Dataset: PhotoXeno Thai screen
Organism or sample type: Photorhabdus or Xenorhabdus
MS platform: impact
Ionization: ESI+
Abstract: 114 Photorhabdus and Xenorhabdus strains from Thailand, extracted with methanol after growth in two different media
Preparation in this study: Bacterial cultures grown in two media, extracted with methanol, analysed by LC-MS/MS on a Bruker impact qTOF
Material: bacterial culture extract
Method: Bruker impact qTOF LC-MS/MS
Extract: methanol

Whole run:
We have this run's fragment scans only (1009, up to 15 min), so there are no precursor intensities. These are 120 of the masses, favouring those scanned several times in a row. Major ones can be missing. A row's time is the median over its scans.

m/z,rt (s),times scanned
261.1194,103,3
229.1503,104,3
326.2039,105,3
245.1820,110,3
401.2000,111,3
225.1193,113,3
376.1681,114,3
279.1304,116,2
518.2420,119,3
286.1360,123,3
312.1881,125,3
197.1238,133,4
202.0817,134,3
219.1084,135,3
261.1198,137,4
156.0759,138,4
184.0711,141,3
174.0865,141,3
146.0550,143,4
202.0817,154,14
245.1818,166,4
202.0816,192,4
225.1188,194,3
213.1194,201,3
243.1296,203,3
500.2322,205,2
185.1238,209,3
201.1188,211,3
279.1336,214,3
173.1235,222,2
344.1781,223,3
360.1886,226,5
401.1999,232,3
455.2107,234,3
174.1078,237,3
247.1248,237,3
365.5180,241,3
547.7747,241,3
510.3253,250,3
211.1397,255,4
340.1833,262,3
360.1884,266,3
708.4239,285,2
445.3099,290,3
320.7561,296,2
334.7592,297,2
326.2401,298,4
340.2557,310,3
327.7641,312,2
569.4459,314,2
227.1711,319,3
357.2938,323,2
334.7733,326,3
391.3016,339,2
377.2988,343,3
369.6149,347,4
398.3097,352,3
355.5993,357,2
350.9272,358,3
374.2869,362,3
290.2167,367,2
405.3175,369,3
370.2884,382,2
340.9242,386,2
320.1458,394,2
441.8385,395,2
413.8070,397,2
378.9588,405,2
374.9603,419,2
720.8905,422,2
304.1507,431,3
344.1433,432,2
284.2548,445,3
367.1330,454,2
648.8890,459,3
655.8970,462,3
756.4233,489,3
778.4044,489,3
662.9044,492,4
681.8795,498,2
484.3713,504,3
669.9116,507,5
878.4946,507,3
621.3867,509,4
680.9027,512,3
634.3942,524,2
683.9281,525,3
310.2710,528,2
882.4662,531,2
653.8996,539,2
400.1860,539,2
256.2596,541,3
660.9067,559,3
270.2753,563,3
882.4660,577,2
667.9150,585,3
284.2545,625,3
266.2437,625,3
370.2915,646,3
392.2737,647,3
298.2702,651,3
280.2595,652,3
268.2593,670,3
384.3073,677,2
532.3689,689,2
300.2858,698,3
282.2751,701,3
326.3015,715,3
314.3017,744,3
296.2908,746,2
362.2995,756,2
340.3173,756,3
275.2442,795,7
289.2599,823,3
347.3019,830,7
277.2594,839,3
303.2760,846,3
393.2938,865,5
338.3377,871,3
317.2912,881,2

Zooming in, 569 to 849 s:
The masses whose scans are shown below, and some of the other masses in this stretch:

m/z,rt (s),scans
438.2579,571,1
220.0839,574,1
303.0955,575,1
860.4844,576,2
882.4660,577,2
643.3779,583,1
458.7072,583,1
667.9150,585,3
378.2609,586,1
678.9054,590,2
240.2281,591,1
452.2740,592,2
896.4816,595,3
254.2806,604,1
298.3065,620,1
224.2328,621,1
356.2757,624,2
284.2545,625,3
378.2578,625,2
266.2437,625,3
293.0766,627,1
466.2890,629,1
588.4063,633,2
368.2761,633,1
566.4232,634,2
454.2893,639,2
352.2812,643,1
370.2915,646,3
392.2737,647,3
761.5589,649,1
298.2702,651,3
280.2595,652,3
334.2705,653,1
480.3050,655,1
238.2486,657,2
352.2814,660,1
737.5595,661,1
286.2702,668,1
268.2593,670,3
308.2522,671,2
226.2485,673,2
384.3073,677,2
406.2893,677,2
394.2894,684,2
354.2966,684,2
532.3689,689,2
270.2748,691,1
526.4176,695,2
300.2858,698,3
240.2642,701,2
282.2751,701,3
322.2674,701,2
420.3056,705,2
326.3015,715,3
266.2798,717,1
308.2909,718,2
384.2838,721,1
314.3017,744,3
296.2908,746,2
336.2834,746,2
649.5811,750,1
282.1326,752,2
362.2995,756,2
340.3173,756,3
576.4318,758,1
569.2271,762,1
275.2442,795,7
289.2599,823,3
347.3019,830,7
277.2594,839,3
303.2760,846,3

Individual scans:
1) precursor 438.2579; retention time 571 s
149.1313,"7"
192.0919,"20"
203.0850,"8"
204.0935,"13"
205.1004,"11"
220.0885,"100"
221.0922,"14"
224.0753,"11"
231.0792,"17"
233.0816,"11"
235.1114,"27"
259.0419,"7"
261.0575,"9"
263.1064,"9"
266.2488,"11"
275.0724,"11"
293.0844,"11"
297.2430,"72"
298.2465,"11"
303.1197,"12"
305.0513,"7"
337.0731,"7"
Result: Fragments are those of a lysophosphatidylethanolamine. Mass fits LPE 15:1, C20H40NO7P, as [M+H]+. The chain is known only by its carbons and double bonds.
Peak assignments:
- 149.1313 C11H17+
- 203.0850 C16H11+
- 205.1004 C16H13+
- 235.1114 C17H15O+
- 266.2488 C17H32NO+
- 297.2430 C18H33O3+

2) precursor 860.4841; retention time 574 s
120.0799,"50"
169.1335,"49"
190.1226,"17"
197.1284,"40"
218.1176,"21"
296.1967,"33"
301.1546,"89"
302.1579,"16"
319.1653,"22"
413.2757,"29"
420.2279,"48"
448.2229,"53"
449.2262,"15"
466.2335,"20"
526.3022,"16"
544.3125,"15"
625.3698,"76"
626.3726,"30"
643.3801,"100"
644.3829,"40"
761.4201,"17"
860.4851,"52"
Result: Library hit: xentrivalpeptide A; C46H65N7O9; [M+H]+; CC(C)C(NC(=O)Cc1ccccc1)C(=O)NC1C(=O)NC(Cc2ccccc2)C(=O)N2CCCC2C(=O)NC(C(C)C)C(=O)NC(C(C)C)C(=O)NC(C(C)C)C(=O)OC1C. Stereochemistry is not determined. Compound class: Organic acids and derivatives > Peptidomimetics.
Peak assignments:
- 120.0799 C8H10N+ phenylalanine immonium
- 169.1335 C9H17N2O+
- 190.1226 C12H16NO+ (*C(NC(=O)Cc1ccccc1)C(C)C)
- 197.1284 C10H17N2O2+
- 218.1176 C13H16NO2+ (*C(=O)C(NC(=O)Cc1ccccc1)C(C)C)
- 761.4201 C41H57N6O8+ (loss of C5H9NO)
- 860.4851 C46H66N7O9+ precursor

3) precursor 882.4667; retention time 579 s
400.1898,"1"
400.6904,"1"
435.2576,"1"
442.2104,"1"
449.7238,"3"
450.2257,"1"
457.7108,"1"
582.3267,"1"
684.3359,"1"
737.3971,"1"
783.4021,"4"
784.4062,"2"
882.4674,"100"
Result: Comes out with scan 2, and the two masses fit one molecule, C46H65N7O9, as [M+H]+ there and [M+Na]+ here. [M+Na]+ of C46H65N7O9; a weak lead is xentrivalpeptide A, CC(C)C(NC(=O)Cc1ccccc1)C(=O)NC1C(=O)NC(Cc2ccccc2)C(=O)N2CCCC2C(=O)NC(C(C)C)C(=O)NC(C(C)C)C(=O)NC(C(C)C)C(=O)OC1C or something close to it. (p = 0.56) Likely class: Peptidomimetics. This ion alone may not settle the call.

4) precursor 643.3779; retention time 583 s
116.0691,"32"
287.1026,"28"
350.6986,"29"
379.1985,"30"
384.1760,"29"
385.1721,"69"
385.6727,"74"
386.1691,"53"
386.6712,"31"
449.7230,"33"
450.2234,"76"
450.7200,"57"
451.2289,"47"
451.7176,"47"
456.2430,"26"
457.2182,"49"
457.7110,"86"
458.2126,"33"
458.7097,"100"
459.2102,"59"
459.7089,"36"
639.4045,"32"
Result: Low-mass fragments fit 116.0691 C5H10NO2+. No formula scored well. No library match.

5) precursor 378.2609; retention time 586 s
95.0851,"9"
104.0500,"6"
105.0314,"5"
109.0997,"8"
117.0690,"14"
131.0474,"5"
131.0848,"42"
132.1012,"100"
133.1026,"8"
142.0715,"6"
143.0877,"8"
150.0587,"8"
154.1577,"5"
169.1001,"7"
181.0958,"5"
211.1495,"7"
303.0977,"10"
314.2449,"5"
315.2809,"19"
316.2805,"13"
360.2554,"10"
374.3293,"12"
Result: Likely formula C22H35NO4 ([M+H]+, ion C22H36NO4+). (p = 0.92). Likely class: Carboxylic acids and derivatives.
Peak assignments:
- 95.0851 C7H11+
- 104.0500 C7H6N+
- 105.0314 C7H5O+
- 109.0997 C8H13+
- 117.0690 C9H9+
- 131.0474 C9H7O+
- 131.0848 C10H11+
- 132.1012 C6H14NO2+
- 154.1577 C10H20N+
- 169.1001 C13H13+
- 314.2449 C21H32NO+ (loss of CH2O2 + H2O)
- 360.2554 C22H34NO3+ (loss of H2O)

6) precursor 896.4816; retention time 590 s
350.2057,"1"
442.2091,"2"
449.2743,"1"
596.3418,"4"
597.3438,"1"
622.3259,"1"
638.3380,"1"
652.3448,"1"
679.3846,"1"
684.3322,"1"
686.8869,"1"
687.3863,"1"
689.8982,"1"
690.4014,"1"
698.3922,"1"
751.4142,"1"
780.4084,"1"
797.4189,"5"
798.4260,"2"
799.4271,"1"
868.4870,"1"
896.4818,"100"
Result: Best ion formula, uncertain: C47H67N7NaO9+. (p = 0.73).
Possible structures for C47H67N7O9 [M+Na]+ (probability):
- 45% Xentrivalpeptide N, CCC(C)C1NC(=O)C(C(C)C)NC(=O)C2CCCN2C(=O)C(Cc2ccccc2)NC(=O)C(NC(=O)C(NC(=O)Cc2ccccc2)C(C)C)C(C)OC(=O)C(C(C)C)NC1=O
- 55% not listed
Peak assignments:
- 868.4870 C46H67N7NaO8+ (loss of CO)
- 896.4818 C47H67N7NaO9+ precursor

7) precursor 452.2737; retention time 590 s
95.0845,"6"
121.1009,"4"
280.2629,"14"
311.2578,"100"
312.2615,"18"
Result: LPE 16:1, C21H42NO7P, [M+H]+; lysophosphatidylethanolamine by its class-specific fragments. The chain is known only by its carbons and double bonds.
Peak assignments:
- 95.0845 C7H11+
- 121.1009 C9H13+
- 280.2629 C18H34NO+
- 311.2578 C19H35O3+

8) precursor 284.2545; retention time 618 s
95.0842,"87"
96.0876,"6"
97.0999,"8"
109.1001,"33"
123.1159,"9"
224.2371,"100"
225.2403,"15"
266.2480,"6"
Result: Best ion formula, uncertain: C17H34NO2+. A better scan would help confirm this. (p = 0.75).
Peak assignments:
- 95.0842 C7H11+
- 97.0999 C7H13+
- 109.1001 C8H13+
- 123.1159 C9H15+
- 224.2371 C15H30N+ (loss of C2H4O2)
- 266.2480 C17H32NO+ (loss of H2O)

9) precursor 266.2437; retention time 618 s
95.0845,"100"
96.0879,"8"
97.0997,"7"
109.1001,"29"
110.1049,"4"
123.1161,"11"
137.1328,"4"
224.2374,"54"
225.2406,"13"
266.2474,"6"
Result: Low-mass fragments fit 97.0997 C7H13+. Candidate ion formulas, none certain: C17H32NO+, score 0.38. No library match.

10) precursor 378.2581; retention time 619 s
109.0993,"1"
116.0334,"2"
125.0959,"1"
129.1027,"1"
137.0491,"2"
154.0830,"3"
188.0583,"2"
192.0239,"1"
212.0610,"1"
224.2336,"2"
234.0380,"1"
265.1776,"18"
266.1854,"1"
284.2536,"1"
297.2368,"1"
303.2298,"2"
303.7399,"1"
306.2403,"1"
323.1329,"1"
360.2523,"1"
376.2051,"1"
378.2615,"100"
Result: Best ion formula, uncertain: C20H37NNaO4+. This ion alone may not settle the call. (p = 0.81).
Peak assignments:
- 116.0334 C4H6NO3+
- 125.0959 C8H13O+
- 154.0830 C6H13NNaO2+
- 224.2336 C15H30N+
- 284.2536 C17H34NO2+ (loss of C3H3NaO2)
- 297.2368 C16H34NaO3+ (loss of C4H3NO)
- 360.2523 C20H35NNaO3+ (loss of H2O)
- 378.2615 C20H37NNaO4+ precursor

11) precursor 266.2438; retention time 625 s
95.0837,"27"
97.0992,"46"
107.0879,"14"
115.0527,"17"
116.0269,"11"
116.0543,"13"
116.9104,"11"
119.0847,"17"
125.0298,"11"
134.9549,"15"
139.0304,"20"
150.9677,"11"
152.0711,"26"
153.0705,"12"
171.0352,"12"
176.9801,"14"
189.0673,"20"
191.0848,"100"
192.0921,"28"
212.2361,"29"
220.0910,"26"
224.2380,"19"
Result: Best ion formula, uncertain: C17H32NO+. A better scan would help confirm this. Much of the strong signal is not assigned to this ion.

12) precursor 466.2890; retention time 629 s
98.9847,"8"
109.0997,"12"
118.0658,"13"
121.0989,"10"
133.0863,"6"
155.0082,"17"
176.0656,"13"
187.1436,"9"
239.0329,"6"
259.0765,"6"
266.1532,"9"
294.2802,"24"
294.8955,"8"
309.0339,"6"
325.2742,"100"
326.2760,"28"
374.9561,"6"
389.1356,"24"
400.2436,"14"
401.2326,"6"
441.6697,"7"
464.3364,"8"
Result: Fragments are those of a lysophosphatidylethanolamine. Mass fits LPE 17:1, C22H44NO7P, as [M+H]+.
Peak assignments:
- 98.9847 H4O4P+
- 109.0997 C8H13+
- 118.0658 C8H8N+
- 121.0989 C9H13+
- 133.0863 C6H13O3+
- 155.0082 C3H8O5P+
- 266.1532 C11H25NO4P+
- 294.2802 C19H36NO+
- 325.2742 C20H37O3+
- 400.2436 C17H39NO7P+ (loss of C5H6)

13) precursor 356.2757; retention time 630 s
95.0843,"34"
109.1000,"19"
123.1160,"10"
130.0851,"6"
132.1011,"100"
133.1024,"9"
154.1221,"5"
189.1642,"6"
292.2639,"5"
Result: Likely formula C20H37NO4 ([M+H]+, ion C20H38NO4+). (p = 0.96). Likely class: Carboxylic acids and derivatives.
Peak assignments:
- 95.0843 C7H11+
- 109.1000 C8H13+
- 123.1160 C9H15+
- 130.0851 C6H12NO2+
- 132.1011 C6H14NO2+
- 154.1221 C9H16NO+
- 189.1642 C14H21+
- 292.2639 C19H34NO+ (loss of CH2O2 + H2O)

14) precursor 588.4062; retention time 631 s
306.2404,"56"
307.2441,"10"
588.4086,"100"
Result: [M+Na]+ of C30H55N5O5; a weak lead is Viscumamide, CCC(C)C1NC(=O)C(CC(C)C)NC(=O)C(C(C)CC)NC(=O)C(CC(C)C)NC(=O)C(CC(C)C)NC1=O or something close to it. This ion alone may not settle the call. (p = 0.51)

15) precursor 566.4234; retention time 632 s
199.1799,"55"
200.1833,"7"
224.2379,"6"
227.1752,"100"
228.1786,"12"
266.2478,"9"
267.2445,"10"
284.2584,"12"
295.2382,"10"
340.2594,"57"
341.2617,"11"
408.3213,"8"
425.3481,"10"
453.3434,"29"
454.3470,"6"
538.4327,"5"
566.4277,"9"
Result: Comes out with scan 14, and together they fit one molecule, C30H55N5O5, as [M+Na]+ there and [M+H]+ here. That would make the ion C30H56N5O5+.
Possible structures for C30H55N5O5 [M+H]+ (probability):
- 19% CC(C)CC1NC(=O)C(CC(C)C)NC(=O)C(CC(C)C)NC(=O)C(CC(C)C)NC(=O)C(CC(C)C)NC1=O
- 13% Viscumamide, CCC(C)C1NC(=O)C(CC(C)C)NC(=O)C(C(C)CC)NC(=O)C(CC(C)C)NC(=O)C(CC(C)C)NC1=O
- 7% Clavatustide C, CCC(C)C1NC(=O)C(CC(C)C)NC(=O)C(CC(C)C)NC(=O)C(CC(C)C)NC(=O)C(C(C)CC)NC1=O
- 7% Cyclo-(L-Ile-Leu-Leu-Leu-Leu), CCC(C)C1NC(=O)C(CC(C)C)NC(=O)C(CC(C)C)NC(=O)C(CC(C)C)NC(=O)C(CC(C)C)NC1=O
- 54% not listed
Peak assignments:
- 199.1799 C11H23N2O+
- 224.2379 C15H30N+
- 227.1752 C12H23N2O2+
- 266.2478 C17H32NO+
- 267.2445 C16H31N2O+
- 284.2584 C17H34NO2+
- 340.2594 C18H34N3O3+
- 538.4327 C29H56N5O4+ (loss of CO)
- 566.4277 C30H56N5O5+ precursor

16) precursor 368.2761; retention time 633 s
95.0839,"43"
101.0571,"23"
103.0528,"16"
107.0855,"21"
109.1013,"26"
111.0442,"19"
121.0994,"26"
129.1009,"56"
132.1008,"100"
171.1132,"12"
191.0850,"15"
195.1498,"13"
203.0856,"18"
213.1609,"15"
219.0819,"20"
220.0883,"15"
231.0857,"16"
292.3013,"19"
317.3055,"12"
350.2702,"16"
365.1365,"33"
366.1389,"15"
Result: Ion formula C21H38NO4+; adduct and structure open.

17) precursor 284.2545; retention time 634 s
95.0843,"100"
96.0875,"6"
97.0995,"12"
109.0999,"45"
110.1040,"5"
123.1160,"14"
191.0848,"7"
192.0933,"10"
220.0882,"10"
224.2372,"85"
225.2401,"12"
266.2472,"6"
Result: Best ion formula, uncertain: C17H34NO2+. A better scan would help confirm this. (p = 0.89).
Peak assignments:
- 95.0843 C7H11+
- 97.0995 C7H13+
- 109.0999 C8H13+
- 123.1160 C9H15+
- 224.2372 C15H30N+ (loss of C2H4O2)
- 266.2472 C17H32NO+ (loss of H2O)

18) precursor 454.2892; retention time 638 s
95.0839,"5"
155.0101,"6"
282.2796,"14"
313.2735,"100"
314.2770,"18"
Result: [M+H]+ of LPE 16:0, C21H44NO7P (rule-based lipid annotation).
Peak assignments:
- 95.0839 C7H11+
- 282.2796 C18H36NO+
- 313.2735 C19H37O3+

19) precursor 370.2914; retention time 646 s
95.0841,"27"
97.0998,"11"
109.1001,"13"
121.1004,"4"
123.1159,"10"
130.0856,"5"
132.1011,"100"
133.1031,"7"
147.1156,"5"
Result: Best ion formula, uncertain: C21H40NO4+. (p = 0.80).
Peak assignments:
- 95.0841 C7H11+
- 97.0998 C7H13+
- 109.1001 C8H13+
- 121.1004 C9H13+
- 123.1159 C9H15+
- 130.0856 C6H12NO2+
- 132.1011 C6H14NO2+
- 147.1156 C11H15+

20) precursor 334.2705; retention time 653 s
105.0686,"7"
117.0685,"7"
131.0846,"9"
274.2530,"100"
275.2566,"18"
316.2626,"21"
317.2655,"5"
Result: Likely formula C21H35NO2 ([M+H]+, ion C21H36NO2+). (p = 0.98). Likely class: Benzene and substituted derivatives.
Peak assignments:
- 105.0686 C8H9+
- 117.0685 C9H9+
- 131.0846 C10H11+
- 274.2530 C19H32N+ (loss of C2H4O2)
- 316.2626 C21H34NO+ (loss of H2O)

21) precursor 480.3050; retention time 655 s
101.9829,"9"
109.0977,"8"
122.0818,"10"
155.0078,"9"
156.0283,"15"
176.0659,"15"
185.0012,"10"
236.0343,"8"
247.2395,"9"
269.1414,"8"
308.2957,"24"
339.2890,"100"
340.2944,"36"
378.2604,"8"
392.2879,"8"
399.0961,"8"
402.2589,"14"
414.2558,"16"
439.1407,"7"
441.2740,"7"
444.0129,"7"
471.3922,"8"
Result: Level 3: LPE 18:1 | C23H46NO7P | [M+H]+.
Peak assignments:
- 101.9829 C2NO4+
- 122.0818 C4H12NO3+
- 155.0078 C3H8O5P+
- 156.0283 C6H6NO4+
- 247.2395 C18H31+
- 308.2957 C20H38NO+
- 339.2890 C21H39O3+
- 378.2604 C22H36NO4+
- 392.2879 C20H43NO4P+ (loss of C3H4O3)
- 402.2589 C17H41NO7P+ (loss of C6H6)
- 414.2558 C18H41NO7P+ (loss of C5H6)

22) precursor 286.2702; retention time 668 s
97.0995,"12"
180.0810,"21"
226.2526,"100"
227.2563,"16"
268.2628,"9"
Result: Likely formula C17H35NO2 ([M+H]+, ion C17H36NO2+). (p = 0.99).
Peak assignments:
- 97.0995 C7H13+
- 226.2526 C15H32N+ (loss of C2H4O2)
- 268.2628 C17H34NO+ (loss of H2O)

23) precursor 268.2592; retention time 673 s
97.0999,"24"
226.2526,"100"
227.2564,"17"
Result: Comes out with scan 22, and together they fit one molecule, C17H35NO2, as [M+H]+ there and [M+H-H2O]+ here. So this ion is probably C17H34NO+.
Possible structures for C17H33NO [M+H]+ (probability):
- 10% CCCCC=CCCCCCCCCCNC(C)=O (in silico)
- 90% not listed
Peak assignments:
- 97.0999 C7H13+
- 226.2526 C15H32N+ (loss of C2H2O)

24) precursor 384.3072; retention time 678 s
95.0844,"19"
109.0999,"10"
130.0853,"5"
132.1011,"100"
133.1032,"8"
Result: Best ion formula, uncertain: C22H42NO4+. (p = 0.89). Likely class: Carboxylic acids and derivatives.
Peak assignments:
- 95.0844 C7H11+
- 109.0999 C8H13+
- 130.0853 C6H12NO2+
- 132.1011 C6H14NO2+

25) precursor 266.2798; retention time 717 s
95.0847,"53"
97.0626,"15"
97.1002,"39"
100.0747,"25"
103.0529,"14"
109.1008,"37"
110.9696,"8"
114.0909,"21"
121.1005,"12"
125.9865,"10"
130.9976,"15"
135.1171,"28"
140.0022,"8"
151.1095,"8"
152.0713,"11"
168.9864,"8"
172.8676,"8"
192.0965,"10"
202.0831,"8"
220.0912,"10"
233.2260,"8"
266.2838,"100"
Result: Candidate ion formulas, none certain: C18H36N+, score 0.15. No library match.

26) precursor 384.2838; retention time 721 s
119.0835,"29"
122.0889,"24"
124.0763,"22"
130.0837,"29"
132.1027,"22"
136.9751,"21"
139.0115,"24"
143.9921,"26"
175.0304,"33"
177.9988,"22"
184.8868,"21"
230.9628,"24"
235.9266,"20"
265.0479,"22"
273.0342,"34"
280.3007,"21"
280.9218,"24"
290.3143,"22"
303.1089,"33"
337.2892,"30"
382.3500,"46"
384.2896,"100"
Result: Best ion formula, uncertain: C23H39NNaO2+. This ion alone may not settle the call. Much of the strong signal is not assigned to this ion.

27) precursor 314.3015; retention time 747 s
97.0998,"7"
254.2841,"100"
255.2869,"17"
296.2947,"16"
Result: Likely formula C19H39NO2 ([M+H]+, ion C19H40NO2+). (p = 0.99). Likely class: Carboxylic acids and derivatives.
Possible structures for C19H39NO2 [M+H]+ (probability):
- 10% CCCCCCCCCCCCCCC(O)C(C)NC(C)=O (in silico)
- 90% not listed
Peak assignments:
- 97.0998 C7H13+
- 254.2841 C17H36N+ (loss of C2H4O2)
- 296.2947 C19H38NO+ (loss of H2O)

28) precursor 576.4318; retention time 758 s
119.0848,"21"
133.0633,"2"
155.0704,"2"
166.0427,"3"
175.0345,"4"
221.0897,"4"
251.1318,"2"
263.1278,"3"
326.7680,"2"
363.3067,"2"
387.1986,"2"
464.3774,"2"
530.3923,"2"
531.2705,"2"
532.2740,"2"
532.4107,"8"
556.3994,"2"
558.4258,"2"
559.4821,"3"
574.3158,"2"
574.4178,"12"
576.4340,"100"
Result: Losses from the precursor: H2O to 558.4258. Candidate ion formulas, none certain: C33H58N3O5+, score 0.11. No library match.

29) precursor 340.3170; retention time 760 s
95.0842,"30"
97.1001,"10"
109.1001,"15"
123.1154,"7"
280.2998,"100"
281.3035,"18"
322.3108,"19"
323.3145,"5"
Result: Likely formula C21H41NO2 ([M+H]+, ion C21H42NO2+). (p = 0.96).
Peak assignments:
- 95.0842 C7H11+
- 97.1001 C7H13+
- 109.1001 C8H13+
- 123.1154 C9H15+
- 280.2998 C19H38N+ (loss of C2H4O2)
- 322.3108 C21H40NO+ (loss of H2O)

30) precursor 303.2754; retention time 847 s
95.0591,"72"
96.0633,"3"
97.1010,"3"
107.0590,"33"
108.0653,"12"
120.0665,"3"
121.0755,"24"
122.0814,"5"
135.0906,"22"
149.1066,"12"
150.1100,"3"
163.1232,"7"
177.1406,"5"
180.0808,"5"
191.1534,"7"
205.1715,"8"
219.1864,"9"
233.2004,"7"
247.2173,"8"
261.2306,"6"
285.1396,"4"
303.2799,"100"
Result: Candidate ion formulas, none certain: C20H35N2+, score 0.11. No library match.

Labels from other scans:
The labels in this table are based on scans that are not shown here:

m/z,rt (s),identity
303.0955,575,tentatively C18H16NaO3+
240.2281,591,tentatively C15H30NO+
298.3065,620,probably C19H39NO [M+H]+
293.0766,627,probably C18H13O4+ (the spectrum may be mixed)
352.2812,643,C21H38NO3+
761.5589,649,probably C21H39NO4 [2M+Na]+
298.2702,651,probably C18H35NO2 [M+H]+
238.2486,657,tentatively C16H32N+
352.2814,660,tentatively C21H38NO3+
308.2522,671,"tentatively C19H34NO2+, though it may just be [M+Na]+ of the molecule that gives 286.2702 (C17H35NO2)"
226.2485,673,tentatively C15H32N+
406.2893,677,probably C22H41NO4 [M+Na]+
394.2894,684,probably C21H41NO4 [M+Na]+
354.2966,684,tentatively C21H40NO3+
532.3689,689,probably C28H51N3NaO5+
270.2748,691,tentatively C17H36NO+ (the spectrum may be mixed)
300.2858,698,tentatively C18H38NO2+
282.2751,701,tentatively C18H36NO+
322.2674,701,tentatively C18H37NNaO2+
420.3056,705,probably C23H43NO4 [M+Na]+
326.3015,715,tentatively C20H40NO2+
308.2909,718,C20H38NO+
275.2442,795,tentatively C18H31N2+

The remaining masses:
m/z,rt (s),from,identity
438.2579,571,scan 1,"LPE 15:1, C20H40NO7P [M+H]+"
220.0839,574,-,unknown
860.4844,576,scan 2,"putatively xentrivalpeptide A, C46H65N7O9 [M+H]+"
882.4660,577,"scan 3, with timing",probably [M+Na]+ of the molecule that gives 860.4844 (putatively xentrivalpeptide A)
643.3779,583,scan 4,unknown
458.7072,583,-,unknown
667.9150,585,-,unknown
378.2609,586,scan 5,probably C22H35NO4 [M+H]+
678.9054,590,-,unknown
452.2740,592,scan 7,"LPE 16:1, C21H42NO7P [M+H]+"
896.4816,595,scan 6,tentatively C47H67N7NaO9+
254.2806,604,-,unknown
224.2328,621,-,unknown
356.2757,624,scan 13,probably C20H37NO4 [M+H]+
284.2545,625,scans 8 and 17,tentatively C17H34NO2+
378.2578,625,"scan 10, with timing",probably [M+Na]+ of the molecule that gives 356.2757 (C20H37NO4)
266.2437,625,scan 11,tentatively C17H32NO+ (the spectrum may be mixed)
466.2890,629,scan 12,"LPE 17:1, C22H44NO7P [M+H]+"
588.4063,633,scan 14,"tentatively Viscumamide or an isomer, C30H55N5O5 [M+Na]+"
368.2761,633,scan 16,probably C21H38NO4+
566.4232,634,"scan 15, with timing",probably [M+H]+ of the molecule that gives 588.4063 (tentatively Viscumamide or an isomer)
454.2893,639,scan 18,"LPE 16:0, C21H44NO7P [M+H]+"
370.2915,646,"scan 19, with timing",probably [M+H]+ of the molecule that gives 761.5589 (C21H39NO4)
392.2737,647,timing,probably [M+Na]+ of the molecule that gives 761.5589 (C21H39NO4)
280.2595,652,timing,probably [M+H-H2O]+ of the molecule that gives 298.2702 (C18H35NO2)
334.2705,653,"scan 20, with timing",probably [M+H-2H2O]+ of the molecule that gives 761.5589 (C21H39NO4)
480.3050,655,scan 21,"LPE 18:1, C23H46NO7P [M+H]+"
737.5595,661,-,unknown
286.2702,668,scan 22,probably C17H35NO2 [M+H]+
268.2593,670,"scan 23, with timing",probably [M+H-H2O]+ of the molecule that gives 286.2702 (C17H35NO2)
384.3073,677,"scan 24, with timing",probably [M+H]+ of the molecule that gives 406.2893 (C22H41NO4)
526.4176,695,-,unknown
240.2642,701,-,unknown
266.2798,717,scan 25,unknown
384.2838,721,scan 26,tentatively C23H39NNaO2+ (the spectrum may be mixed)
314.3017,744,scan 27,probably C19H39NO2 [M+H]+
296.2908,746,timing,probably [M+H-H2O]+ of the molecule that gives 314.3017 (C19H39NO2)
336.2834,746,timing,probably [M+Na]+ of the molecule that gives 314.3017 (C19H39NO2)
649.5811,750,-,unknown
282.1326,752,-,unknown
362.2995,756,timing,probably [M+Na]+ of the molecule that gives 340.3173 (C21H41NO2)
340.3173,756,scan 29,probably C21H41NO2 [M+H]+
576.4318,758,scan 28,unknown
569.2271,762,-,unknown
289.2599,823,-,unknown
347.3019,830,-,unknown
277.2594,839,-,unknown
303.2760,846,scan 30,unknown

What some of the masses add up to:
- At 576 s, 2 masses probably come from one molecule, putatively xentrivalpeptide A (C46H65N7O9): 860.4844 [M+H]+ and 882.4660 [M+Na]+.
- At 624 s, 2 masses probably come from one molecule, C20H37NO4: 356.2757 [M+H]+ and 378.2578 [M+Na]+.
- At 633 s, 2 masses probably come from one molecule, tentatively Viscumamide or an isomer (C30H55N5O5): 588.4063 [M+Na]+ and 566.4232 [M+H]+.
- At 649 s, 4 masses probably come from one molecule, C21H39NO4: 761.5589 [2M+Na]+, 370.2915 [M+H]+, 392.2737 [M+Na]+ and 334.2705 [M+H-2H2O]+.
- At 651 s, 2 masses probably come from one molecule, C18H35NO2: 298.2702 [M+H]+ and 280.2595 [M+H-H2O]+.
- At 668 s, 2 masses probably come from one molecule, C17H35NO2: 286.2702 [M+H]+ and 268.2593 [M+H-H2O]+.
- At 677 s, 2 masses probably come from one molecule, C22H41NO4: 406.2893 [M+Na]+ and 384.3073 [M+H]+.
- At 744 s, 3 masses probably come from one molecule, C19H39NO2: 314.3017 [M+H]+, 336.2834 [M+Na]+ and 296.2908 [M+H-H2O]+.
- At 756 s, 2 masses probably come from one molecule, C21H41NO2: 340.3173 [M+H]+ and 362.2995 [M+Na]+.